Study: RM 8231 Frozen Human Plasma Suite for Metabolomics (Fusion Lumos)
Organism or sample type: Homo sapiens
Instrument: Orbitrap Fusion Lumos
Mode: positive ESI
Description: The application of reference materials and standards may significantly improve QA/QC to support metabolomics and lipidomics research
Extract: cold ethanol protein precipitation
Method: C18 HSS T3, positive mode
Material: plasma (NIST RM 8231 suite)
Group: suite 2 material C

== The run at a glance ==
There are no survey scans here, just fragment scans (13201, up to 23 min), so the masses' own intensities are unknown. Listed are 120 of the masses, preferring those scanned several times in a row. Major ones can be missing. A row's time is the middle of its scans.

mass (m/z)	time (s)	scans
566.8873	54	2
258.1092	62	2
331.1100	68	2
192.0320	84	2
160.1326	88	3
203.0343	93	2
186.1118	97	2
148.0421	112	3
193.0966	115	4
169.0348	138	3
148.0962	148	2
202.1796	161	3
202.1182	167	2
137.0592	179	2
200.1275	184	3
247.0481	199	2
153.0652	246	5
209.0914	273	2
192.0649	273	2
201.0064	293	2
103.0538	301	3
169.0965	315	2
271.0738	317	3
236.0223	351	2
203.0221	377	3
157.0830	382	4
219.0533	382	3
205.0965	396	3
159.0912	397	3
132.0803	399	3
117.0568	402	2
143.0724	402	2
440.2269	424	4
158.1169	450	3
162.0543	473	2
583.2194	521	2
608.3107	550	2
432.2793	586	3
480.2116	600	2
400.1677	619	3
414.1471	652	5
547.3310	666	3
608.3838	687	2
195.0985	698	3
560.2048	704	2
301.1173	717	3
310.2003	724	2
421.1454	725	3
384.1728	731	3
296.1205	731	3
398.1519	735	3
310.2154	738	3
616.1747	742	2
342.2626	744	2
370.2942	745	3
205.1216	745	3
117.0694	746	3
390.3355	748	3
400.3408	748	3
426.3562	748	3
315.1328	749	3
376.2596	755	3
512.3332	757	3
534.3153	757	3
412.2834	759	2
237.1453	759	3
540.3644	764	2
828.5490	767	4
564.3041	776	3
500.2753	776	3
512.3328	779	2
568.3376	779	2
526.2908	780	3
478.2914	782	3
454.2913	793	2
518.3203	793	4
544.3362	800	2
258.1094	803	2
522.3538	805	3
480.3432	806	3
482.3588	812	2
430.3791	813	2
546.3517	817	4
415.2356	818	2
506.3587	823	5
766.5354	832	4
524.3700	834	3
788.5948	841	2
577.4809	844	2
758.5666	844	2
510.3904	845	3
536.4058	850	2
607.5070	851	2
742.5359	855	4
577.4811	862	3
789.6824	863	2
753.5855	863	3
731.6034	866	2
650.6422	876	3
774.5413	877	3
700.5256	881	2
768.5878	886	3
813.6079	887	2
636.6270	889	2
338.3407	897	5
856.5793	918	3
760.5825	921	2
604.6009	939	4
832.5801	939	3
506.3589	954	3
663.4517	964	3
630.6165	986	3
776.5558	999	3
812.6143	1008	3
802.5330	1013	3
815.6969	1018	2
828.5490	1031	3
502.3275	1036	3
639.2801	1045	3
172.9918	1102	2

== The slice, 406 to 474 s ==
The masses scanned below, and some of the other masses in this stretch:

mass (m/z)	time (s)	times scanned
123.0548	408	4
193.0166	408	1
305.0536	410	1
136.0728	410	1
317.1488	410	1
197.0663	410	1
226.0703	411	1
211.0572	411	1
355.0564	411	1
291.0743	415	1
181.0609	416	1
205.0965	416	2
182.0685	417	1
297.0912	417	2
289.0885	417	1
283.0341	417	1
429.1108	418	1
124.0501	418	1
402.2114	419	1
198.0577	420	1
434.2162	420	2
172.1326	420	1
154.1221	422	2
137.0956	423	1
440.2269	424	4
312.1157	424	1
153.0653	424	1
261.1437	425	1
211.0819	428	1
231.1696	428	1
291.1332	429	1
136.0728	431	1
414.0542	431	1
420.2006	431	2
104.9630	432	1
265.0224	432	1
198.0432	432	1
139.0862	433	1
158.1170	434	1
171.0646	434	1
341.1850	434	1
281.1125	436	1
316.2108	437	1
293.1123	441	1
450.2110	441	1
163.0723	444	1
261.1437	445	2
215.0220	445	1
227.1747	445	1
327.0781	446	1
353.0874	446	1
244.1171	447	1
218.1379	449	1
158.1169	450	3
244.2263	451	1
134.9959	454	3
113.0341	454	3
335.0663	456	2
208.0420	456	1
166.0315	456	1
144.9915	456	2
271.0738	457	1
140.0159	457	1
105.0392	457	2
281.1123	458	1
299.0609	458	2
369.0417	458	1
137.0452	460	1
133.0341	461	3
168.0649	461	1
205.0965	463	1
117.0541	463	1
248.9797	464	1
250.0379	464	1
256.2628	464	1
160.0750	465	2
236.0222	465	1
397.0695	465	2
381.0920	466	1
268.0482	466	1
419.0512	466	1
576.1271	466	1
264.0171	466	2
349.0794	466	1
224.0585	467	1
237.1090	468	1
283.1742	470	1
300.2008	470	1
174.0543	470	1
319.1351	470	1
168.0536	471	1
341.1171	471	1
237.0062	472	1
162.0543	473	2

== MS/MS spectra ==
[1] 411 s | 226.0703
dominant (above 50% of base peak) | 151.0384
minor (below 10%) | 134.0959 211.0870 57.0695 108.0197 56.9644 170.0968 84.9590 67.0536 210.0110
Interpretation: Composition C10H12NO5+; not identified further.
Annotated peaks: 151.0384 C8H7O3+ loss of C2H5NO2

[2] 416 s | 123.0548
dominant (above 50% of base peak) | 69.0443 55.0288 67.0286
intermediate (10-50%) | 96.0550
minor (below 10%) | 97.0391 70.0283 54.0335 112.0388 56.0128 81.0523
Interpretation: Composition C6H7N2O+; not identified further.
Annotated peaks: 97.0391 C4H5N2O+ loss of C2H2; 70.0283 C3H4NO+ loss of C3H3N; 69.0443 C3H5N2+ loss of C3H2O; 67.0286 C3H3N2+ loss of C3H4O; 55.0288 C2H3N2+ loss of C4H4O; 54.0335 C3H4N+ loss of C3H3NO

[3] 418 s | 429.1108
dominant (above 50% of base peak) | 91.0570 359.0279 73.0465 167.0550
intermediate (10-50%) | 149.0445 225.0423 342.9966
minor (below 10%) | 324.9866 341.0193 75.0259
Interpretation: Reads as siloxane background ion.

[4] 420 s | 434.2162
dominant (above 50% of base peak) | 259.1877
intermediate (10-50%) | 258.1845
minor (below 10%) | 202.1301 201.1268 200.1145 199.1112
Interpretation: Composition C23H32NO7+; not identified further.
Annotated peaks: 259.1877 C14H27O4+

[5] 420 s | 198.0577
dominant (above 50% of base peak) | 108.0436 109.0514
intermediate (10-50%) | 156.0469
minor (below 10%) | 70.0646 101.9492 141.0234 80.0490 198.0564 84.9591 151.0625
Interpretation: Composition C9H12NO2S+; not identified further.
Annotated peaks: 198.0564 precursor; 156.0469 C7H10NOS+ loss of C2H2O; 109.0514 C6H7NO+•; 108.0436 C6H6NO+ loss of C3H6OS; 80.0490 C5H6N+; 70.0646 C4H8N+

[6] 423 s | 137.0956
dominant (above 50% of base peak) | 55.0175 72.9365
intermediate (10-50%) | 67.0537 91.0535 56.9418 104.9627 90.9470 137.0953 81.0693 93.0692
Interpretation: Composition C9H13O+; not identified further. This ion alone may not settle the call.
Annotated peaks: 137.0953 precursor; 93.0692 C7H9+ loss of C2H4O; 91.0535 C7H7+ loss of C2H6O; 81.0693 C6H9+ loss of C3H4O; 67.0537 C5H7+ loss of C4H6O; 55.0175 C3H3O+ loss of C6H10

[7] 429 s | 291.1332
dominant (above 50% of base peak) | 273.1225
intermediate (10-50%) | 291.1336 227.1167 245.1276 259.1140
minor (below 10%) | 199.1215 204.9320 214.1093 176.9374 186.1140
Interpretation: C15H19N2O4+; most likely C15H18N2O4 as [M+H]+. No structure assigned.
Annotated peaks: 291.1336 precursor; 273.1225 C15H17N2O3+ loss of H2O; 245.1276 C14H17N2O2+ loss of CH2O2; 227.1167 C14H15N2O+ loss of CH2O2 + H2O; 199.1215 C13H15N2+ loss of C2H4O4

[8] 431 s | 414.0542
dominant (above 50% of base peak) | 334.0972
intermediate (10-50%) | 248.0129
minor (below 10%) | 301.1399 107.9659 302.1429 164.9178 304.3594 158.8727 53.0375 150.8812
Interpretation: C17H17N3NaO4S2+; most likely C17H17N3O4S2 as [M+Na]+. No structure assigned. This ion alone may not settle the call.
Annotated peaks: 334.0972 C17H17N3NaOS+ loss of SO3; 248.0129 C13H7NNaOS+

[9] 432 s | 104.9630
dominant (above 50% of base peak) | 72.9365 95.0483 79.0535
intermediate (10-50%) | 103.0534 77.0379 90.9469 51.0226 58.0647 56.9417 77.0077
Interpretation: Neutral losses: CH4O to 72.9365.

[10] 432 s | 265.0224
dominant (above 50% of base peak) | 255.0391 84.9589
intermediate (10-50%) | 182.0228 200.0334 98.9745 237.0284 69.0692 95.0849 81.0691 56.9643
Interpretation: Neutral losses: C6H12O6 to 84.9589.

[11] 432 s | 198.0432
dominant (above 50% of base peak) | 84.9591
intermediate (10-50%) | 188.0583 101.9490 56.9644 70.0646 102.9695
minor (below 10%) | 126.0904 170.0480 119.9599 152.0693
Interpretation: Likely calcium adduct ion: CaC7H12NO3+.

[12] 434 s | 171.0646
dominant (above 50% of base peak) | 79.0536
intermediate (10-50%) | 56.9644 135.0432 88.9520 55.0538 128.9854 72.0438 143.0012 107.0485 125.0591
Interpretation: C8H11O4+; most likely C8H10O4 as [M+H]+. No structure assigned.
Annotated peaks: 135.0432 C8H7O2+ loss of 2 H2O; 125.0591 C7H9O2+ loss of CH2O2; 107.0485 C7H7O+ loss of CH2O2 + H2O; 79.0536 C6H7+ loss of C2H4O4; 55.0538 C4H7+

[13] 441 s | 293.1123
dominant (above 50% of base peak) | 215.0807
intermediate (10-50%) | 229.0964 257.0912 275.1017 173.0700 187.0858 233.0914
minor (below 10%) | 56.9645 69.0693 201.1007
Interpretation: C14H17N2O5+; most likely C14H16N2O5 as [M+H]+. No structure assigned.
Annotated peaks: 275.1017 C14H15N2O4+ loss of H2O; 257.0912 C14H13N2O3+ loss of 2 H2O; 233.0914 C12H13N2O3+ loss of C2H4O2; 229.0964 C13H13N2O2+ loss of CH2O2 + H2O; 215.0807 C12H11N2O2+ loss of C2H6O3; 201.1007 C12H13N2O+ loss of C2H4O4; 187.0858 C11H11N2O+; 173.0700 C10H9N2O+; 69.0693 C5H9+

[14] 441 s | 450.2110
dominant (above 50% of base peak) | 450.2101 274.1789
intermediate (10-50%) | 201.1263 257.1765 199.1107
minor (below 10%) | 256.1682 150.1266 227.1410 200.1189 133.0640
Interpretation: C23H32NO8+; most likely C23H31NO8 as [M+H]+. No structure assigned.
Candidates for C23H31NO8 [M+H]+, with the chance of each: C[N+]1([O-])CCC23CCCCC2C1Cc1ccc(OC2OC(C(=O)O)C(O)C(O)C2O)cc13 (in silico) 11%; CN1CCC23CCCCC2C1C(O)c1ccc(OC2OC(C(=O)O)C(O)C(O)C2O)cc13 11%; none of these 78%
Annotated peaks: 450.2101 precursor; 274.1789 C17H24NO2+; 257.1765 C17H23NO+•; 256.1682 C17H22NO+; 227.1410 C16H19O+; 201.1263 C14H17O+; 199.1107 C14H15O+; 150.1266 C10H16N+

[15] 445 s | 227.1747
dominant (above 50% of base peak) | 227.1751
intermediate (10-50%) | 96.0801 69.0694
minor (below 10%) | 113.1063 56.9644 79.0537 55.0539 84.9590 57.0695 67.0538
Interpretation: Composition C12H23N2O2+; not identified further.
Annotated peaks: 227.1751 precursor; 113.1063 C6H13N2+; 96.0801 C6H10N+; 79.0537 C6H7+; 69.0694 C5H9+; 67.0538 C5H7+; 57.0695 C4H9+; 55.0539 C4H7+

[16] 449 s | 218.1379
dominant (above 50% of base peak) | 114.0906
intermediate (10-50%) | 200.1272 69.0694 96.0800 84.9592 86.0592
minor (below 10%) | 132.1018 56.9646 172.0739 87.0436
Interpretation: Composition C10H20NO4+; not identified further.
Annotated peaks: 200.1272 C10H18NO3+ loss of H2O; 132.1018 C6H14NO2+ loss of C4H6O2; 114.0906 C6H12NO+; 96.0800 C6H10N+; 87.0436 C4H7O2+; 86.0592 C4H8NO+; 69.0694 C5H9+

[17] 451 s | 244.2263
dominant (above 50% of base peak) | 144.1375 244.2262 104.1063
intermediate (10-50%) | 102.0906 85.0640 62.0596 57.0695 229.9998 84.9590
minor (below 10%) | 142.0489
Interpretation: C14H30NO2+; most likely C14H29NO2 as [M+H]+. No structure assigned.
Annotated peaks: 244.2262 precursor; 144.1375 C8H18NO+; 104.1063 C5H14NO+; 102.0906 C5H12NO+; 85.0640 C5H9O+; 62.0596 C2H8NO+; 57.0695 C4H9+

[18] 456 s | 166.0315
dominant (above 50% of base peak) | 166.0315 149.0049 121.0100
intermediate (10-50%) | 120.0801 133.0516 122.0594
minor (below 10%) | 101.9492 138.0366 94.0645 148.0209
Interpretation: Composition C8H8NOS+; not identified further. May be an in-source fragment.
Annotated peaks: 166.0315 precursor; 149.0049 C8H5OS+ loss of NH3; 148.0209 C8H6NS+ loss of H2O; 138.0366 C7H8NS+ loss of CO; 133.0516 C8H7NO+•; 122.0594 C7H8NO+ loss of CS; 121.0100 C7H5S+ loss of CH3NO; 94.0645 C6H8N+ loss of C2OS

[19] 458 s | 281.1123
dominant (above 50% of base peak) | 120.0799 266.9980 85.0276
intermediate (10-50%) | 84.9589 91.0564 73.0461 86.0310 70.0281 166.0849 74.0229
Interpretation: C13H17N2O5+; most likely C13H16N2O5 as [M+H]+. No structure assigned.
Annotated peaks: 166.0849 C9H12NO2+; 120.0799 C8H10N+; 85.0276 C4H5O2+; 74.0229 C2H4NO2+; 70.0281 C3H4NO+

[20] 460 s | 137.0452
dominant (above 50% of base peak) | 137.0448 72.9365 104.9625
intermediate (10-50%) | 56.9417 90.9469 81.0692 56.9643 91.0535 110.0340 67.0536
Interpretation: Composition C5H5N4O+; not identified further. Much of the strong signal is not assigned to this ion.

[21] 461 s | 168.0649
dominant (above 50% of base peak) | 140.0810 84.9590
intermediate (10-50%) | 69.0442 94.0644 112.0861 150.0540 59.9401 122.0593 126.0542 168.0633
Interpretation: Ion formula probably C8H10NO3+. Much of the strong signal is not assigned to this ion.

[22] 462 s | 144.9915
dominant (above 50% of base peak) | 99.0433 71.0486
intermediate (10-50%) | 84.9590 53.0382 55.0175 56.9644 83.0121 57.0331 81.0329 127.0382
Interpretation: Fragments with one fitting formula: 83.0121 C4H3O2+.

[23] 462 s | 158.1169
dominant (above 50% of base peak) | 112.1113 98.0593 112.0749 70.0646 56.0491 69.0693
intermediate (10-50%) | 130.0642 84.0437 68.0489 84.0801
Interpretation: C8H16NO2+; most likely C8H15NO2 as [M+H]+. No structure assigned.
Annotated peaks: 112.1113 C7H14N+ loss of CH2O2; 112.0749 C6H10NO+ loss of C2H6O; 98.0593 C5H8NO+ loss of C3H8O; 84.0801 C5H10N+ loss of C3H6O2; 84.0437 C4H6NO+ loss of C4H10O; 70.0646 C4H8N+ loss of C4H8O2; 69.0693 C5H9+ loss of C3H7NO2; 68.0489 C4H6N+ loss of C4H10O2; 56.0491 C3H6N+

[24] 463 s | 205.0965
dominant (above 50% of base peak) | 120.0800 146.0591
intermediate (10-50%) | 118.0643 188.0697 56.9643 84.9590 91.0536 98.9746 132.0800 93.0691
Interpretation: Composition C11H13N2O2+; not identified further.
Candidates for C11H12N2O2 [M+H]+, with the chance of each: Tryptophan, NC(Cc1c[nH]c2ccccc12)C(=O)O 20%; none of these 80%
Annotated peaks: 188.0697 C11H10NO2+ loss of NH3; 146.0591 C9H8NO+ loss of C2H5NO; 132.0800 C9H10N+ loss of C2H3NO2; 120.0800 C8H10N+ loss of C3H3NO2; 118.0643 C8H8N+ loss of C3H5NO2; 93.0691 C7H9+; 91.0536 C7H7+

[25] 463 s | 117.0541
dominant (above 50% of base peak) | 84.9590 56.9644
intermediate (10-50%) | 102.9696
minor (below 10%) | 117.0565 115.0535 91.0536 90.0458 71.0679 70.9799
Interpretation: Ion formula probably C5H9O3+. This spectrum alone may not be enough to confirm it. Much of the strong signal is not assigned to this ion.

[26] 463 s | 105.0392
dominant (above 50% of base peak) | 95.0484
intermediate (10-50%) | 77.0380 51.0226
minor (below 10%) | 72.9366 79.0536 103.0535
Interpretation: Unknown.

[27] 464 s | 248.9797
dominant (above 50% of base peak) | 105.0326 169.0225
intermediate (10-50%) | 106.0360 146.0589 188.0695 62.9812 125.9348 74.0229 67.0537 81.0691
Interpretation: Neutral losses: SO3 to 169.0225. Fragments with one fitting formula: 74.0229 C2H4NO2+.

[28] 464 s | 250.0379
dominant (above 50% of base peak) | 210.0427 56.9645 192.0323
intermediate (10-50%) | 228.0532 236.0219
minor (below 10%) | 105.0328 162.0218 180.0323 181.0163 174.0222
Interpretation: Likely calcium adduct ion: CaC10H12NO4+.

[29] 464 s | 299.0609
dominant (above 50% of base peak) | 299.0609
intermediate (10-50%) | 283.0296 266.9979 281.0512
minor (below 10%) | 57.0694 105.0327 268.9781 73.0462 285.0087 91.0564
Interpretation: Fragments with one fitting formula: 57.0694 C4H9+.

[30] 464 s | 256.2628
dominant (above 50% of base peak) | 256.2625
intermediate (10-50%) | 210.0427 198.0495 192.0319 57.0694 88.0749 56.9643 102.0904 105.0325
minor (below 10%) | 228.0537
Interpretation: Composition C16H34NO+; not identified further.

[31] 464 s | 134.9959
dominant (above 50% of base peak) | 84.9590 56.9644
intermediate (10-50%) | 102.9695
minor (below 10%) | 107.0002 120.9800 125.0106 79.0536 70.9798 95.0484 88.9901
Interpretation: Likely calcium adduct ion: CaC2H7O4+.

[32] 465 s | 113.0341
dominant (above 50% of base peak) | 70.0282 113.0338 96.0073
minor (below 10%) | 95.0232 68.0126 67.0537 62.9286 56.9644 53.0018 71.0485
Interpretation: Composition C4H5N2O2+; not identified further.
Annotated peaks: 113.0338 precursor; 96.0073 C4H2NO2+ loss of NH3; 95.0232 C4H3N2O+ loss of H2O; 70.0282 C3H4NO+ loss of HNCO; 68.0126 C3H2NO+ loss of CH3NO

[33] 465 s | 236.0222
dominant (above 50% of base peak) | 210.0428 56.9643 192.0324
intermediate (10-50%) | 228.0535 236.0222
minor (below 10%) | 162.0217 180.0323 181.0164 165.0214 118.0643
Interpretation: Likely calcium adduct ion: CaC9H10NO4+.

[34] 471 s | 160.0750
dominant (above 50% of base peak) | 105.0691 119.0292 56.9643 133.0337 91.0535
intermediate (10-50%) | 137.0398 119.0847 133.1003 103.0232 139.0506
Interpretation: Ion formula probably C10H10NO+. Much of the strong signal is not assigned to this ion.

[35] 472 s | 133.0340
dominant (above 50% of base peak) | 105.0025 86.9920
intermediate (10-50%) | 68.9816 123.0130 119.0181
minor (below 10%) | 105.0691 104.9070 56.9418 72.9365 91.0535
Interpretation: Likely magnesium adduct ion: MgC3H9O4+.

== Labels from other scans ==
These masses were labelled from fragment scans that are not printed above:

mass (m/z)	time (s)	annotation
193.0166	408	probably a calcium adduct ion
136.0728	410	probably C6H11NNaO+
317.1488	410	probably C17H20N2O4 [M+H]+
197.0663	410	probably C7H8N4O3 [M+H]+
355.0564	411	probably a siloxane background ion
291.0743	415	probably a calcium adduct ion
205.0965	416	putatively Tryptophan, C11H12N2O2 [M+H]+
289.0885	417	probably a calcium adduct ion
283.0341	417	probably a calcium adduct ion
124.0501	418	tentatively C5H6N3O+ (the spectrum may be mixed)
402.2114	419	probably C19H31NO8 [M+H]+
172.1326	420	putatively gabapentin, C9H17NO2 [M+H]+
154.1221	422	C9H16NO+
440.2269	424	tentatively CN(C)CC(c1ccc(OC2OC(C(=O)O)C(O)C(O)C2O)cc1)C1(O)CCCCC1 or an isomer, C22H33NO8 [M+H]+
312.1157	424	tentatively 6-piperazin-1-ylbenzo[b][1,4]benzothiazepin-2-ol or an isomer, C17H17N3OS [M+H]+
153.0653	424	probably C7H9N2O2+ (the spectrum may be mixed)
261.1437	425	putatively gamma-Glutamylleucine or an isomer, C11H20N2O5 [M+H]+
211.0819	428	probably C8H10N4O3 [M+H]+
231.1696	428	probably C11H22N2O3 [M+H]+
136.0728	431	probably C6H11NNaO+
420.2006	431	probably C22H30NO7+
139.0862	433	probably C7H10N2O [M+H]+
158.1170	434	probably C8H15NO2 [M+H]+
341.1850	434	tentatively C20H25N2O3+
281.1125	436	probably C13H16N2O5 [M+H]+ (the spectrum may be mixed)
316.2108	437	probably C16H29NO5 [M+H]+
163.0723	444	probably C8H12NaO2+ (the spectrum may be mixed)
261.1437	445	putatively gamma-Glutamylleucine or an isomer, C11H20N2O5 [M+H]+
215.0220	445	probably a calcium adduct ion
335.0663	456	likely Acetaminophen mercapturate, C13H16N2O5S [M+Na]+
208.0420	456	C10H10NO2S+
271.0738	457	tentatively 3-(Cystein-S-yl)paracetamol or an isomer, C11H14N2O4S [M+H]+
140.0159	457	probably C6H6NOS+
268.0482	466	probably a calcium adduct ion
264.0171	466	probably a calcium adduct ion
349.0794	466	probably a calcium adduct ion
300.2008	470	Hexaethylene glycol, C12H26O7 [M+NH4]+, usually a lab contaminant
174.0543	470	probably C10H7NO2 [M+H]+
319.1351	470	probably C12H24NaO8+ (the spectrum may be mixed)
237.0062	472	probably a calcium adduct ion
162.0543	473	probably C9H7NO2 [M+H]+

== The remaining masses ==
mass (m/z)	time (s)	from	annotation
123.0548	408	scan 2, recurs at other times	C6H7N2O+ (perhaps background, or a peak's tail)
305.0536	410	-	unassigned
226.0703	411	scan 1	C10H12NO5+
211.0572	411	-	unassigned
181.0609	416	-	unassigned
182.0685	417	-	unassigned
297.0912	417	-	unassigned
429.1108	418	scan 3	probably a siloxane background ion
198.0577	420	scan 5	C9H12NO2S+
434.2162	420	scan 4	C23H32NO7+
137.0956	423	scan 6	probably C9H13O+
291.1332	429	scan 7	probably C15H18N2O4 [M+H]+
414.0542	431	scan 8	probably C17H17N3O4S2 [M+Na]+
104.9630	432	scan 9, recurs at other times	unassigned (perhaps background, or a peak's tail)
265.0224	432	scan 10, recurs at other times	unassigned (perhaps background, or a peak's tail)
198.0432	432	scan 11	probably a calcium adduct ion
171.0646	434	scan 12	probably C8H10O4 [M+H]+
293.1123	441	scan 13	probably C14H16N2O5 [M+H]+
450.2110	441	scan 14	probably C23H31NO8 [M+H]+
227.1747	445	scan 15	C12H23N2O2+
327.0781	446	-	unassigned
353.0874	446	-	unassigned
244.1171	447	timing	probably [M+H-NH3]+ of the molecule that gives 261.1437 (putatively gamma-Glutamylleucine or an isomer)
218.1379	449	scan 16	C10H20NO4+
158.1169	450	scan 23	probably C8H15NO2 [M+H]+
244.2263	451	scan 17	probably C14H29NO2 [M+H]+
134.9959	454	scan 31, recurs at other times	probably a calcium adduct ion (perhaps background, or a peak's tail)
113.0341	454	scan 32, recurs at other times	C4H5N2O2+ (perhaps background, or a peak's tail)
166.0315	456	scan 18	probably C8H8NOS+
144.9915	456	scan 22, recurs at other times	unassigned (perhaps background, or a peak's tail)
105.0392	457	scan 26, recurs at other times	unassigned (perhaps background, or a peak's tail)
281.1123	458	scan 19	probably C13H16N2O5 [M+H]+
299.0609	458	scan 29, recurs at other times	unassigned (perhaps background, or a peak's tail)
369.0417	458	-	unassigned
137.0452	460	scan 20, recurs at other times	probably C5H5N4O+ (the spectrum may be mixed) (perhaps background, or a peak's tail)
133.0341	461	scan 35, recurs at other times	probably a magnesium adduct ion (perhaps background, or a peak's tail)
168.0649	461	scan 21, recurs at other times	tentatively C8H10NO3+ (the spectrum may be mixed) (perhaps background, or a peak's tail)
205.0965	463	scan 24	C11H13N2O2+
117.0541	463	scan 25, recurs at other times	tentatively C5H9O3+ (the spectrum may be mixed) (perhaps background, or a peak's tail)
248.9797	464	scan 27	unassigned
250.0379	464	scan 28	probably a calcium adduct ion
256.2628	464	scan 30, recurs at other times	probably C16H34NO+ (perhaps background, or a peak's tail)
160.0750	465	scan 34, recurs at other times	tentatively C10H10NO+ (the spectrum may be mixed) (perhaps background, or a peak's tail)
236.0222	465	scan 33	probably a calcium adduct ion
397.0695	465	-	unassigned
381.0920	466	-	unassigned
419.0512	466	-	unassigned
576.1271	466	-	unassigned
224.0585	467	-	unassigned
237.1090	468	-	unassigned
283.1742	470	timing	probably [M+H]+ of the molecule that gives 300.2008 (Hexaethylene glycol), usually a lab contaminant
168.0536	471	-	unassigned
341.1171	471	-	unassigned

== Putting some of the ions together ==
- At 445 s, 2 masses probably come from one molecule, putatively gamma-Glutamylleucine or an isomer (C11H20N2O5): 261.1437 [M+H]+ and 244.1171 [M+H-NH3]+.
- At 470 s, 2 masses probably come from one molecule, Hexaethylene glycol (C12H26O7), usually a lab contaminant: 300.2008 [M+NH4]+ and 283.1742 [M+H]+.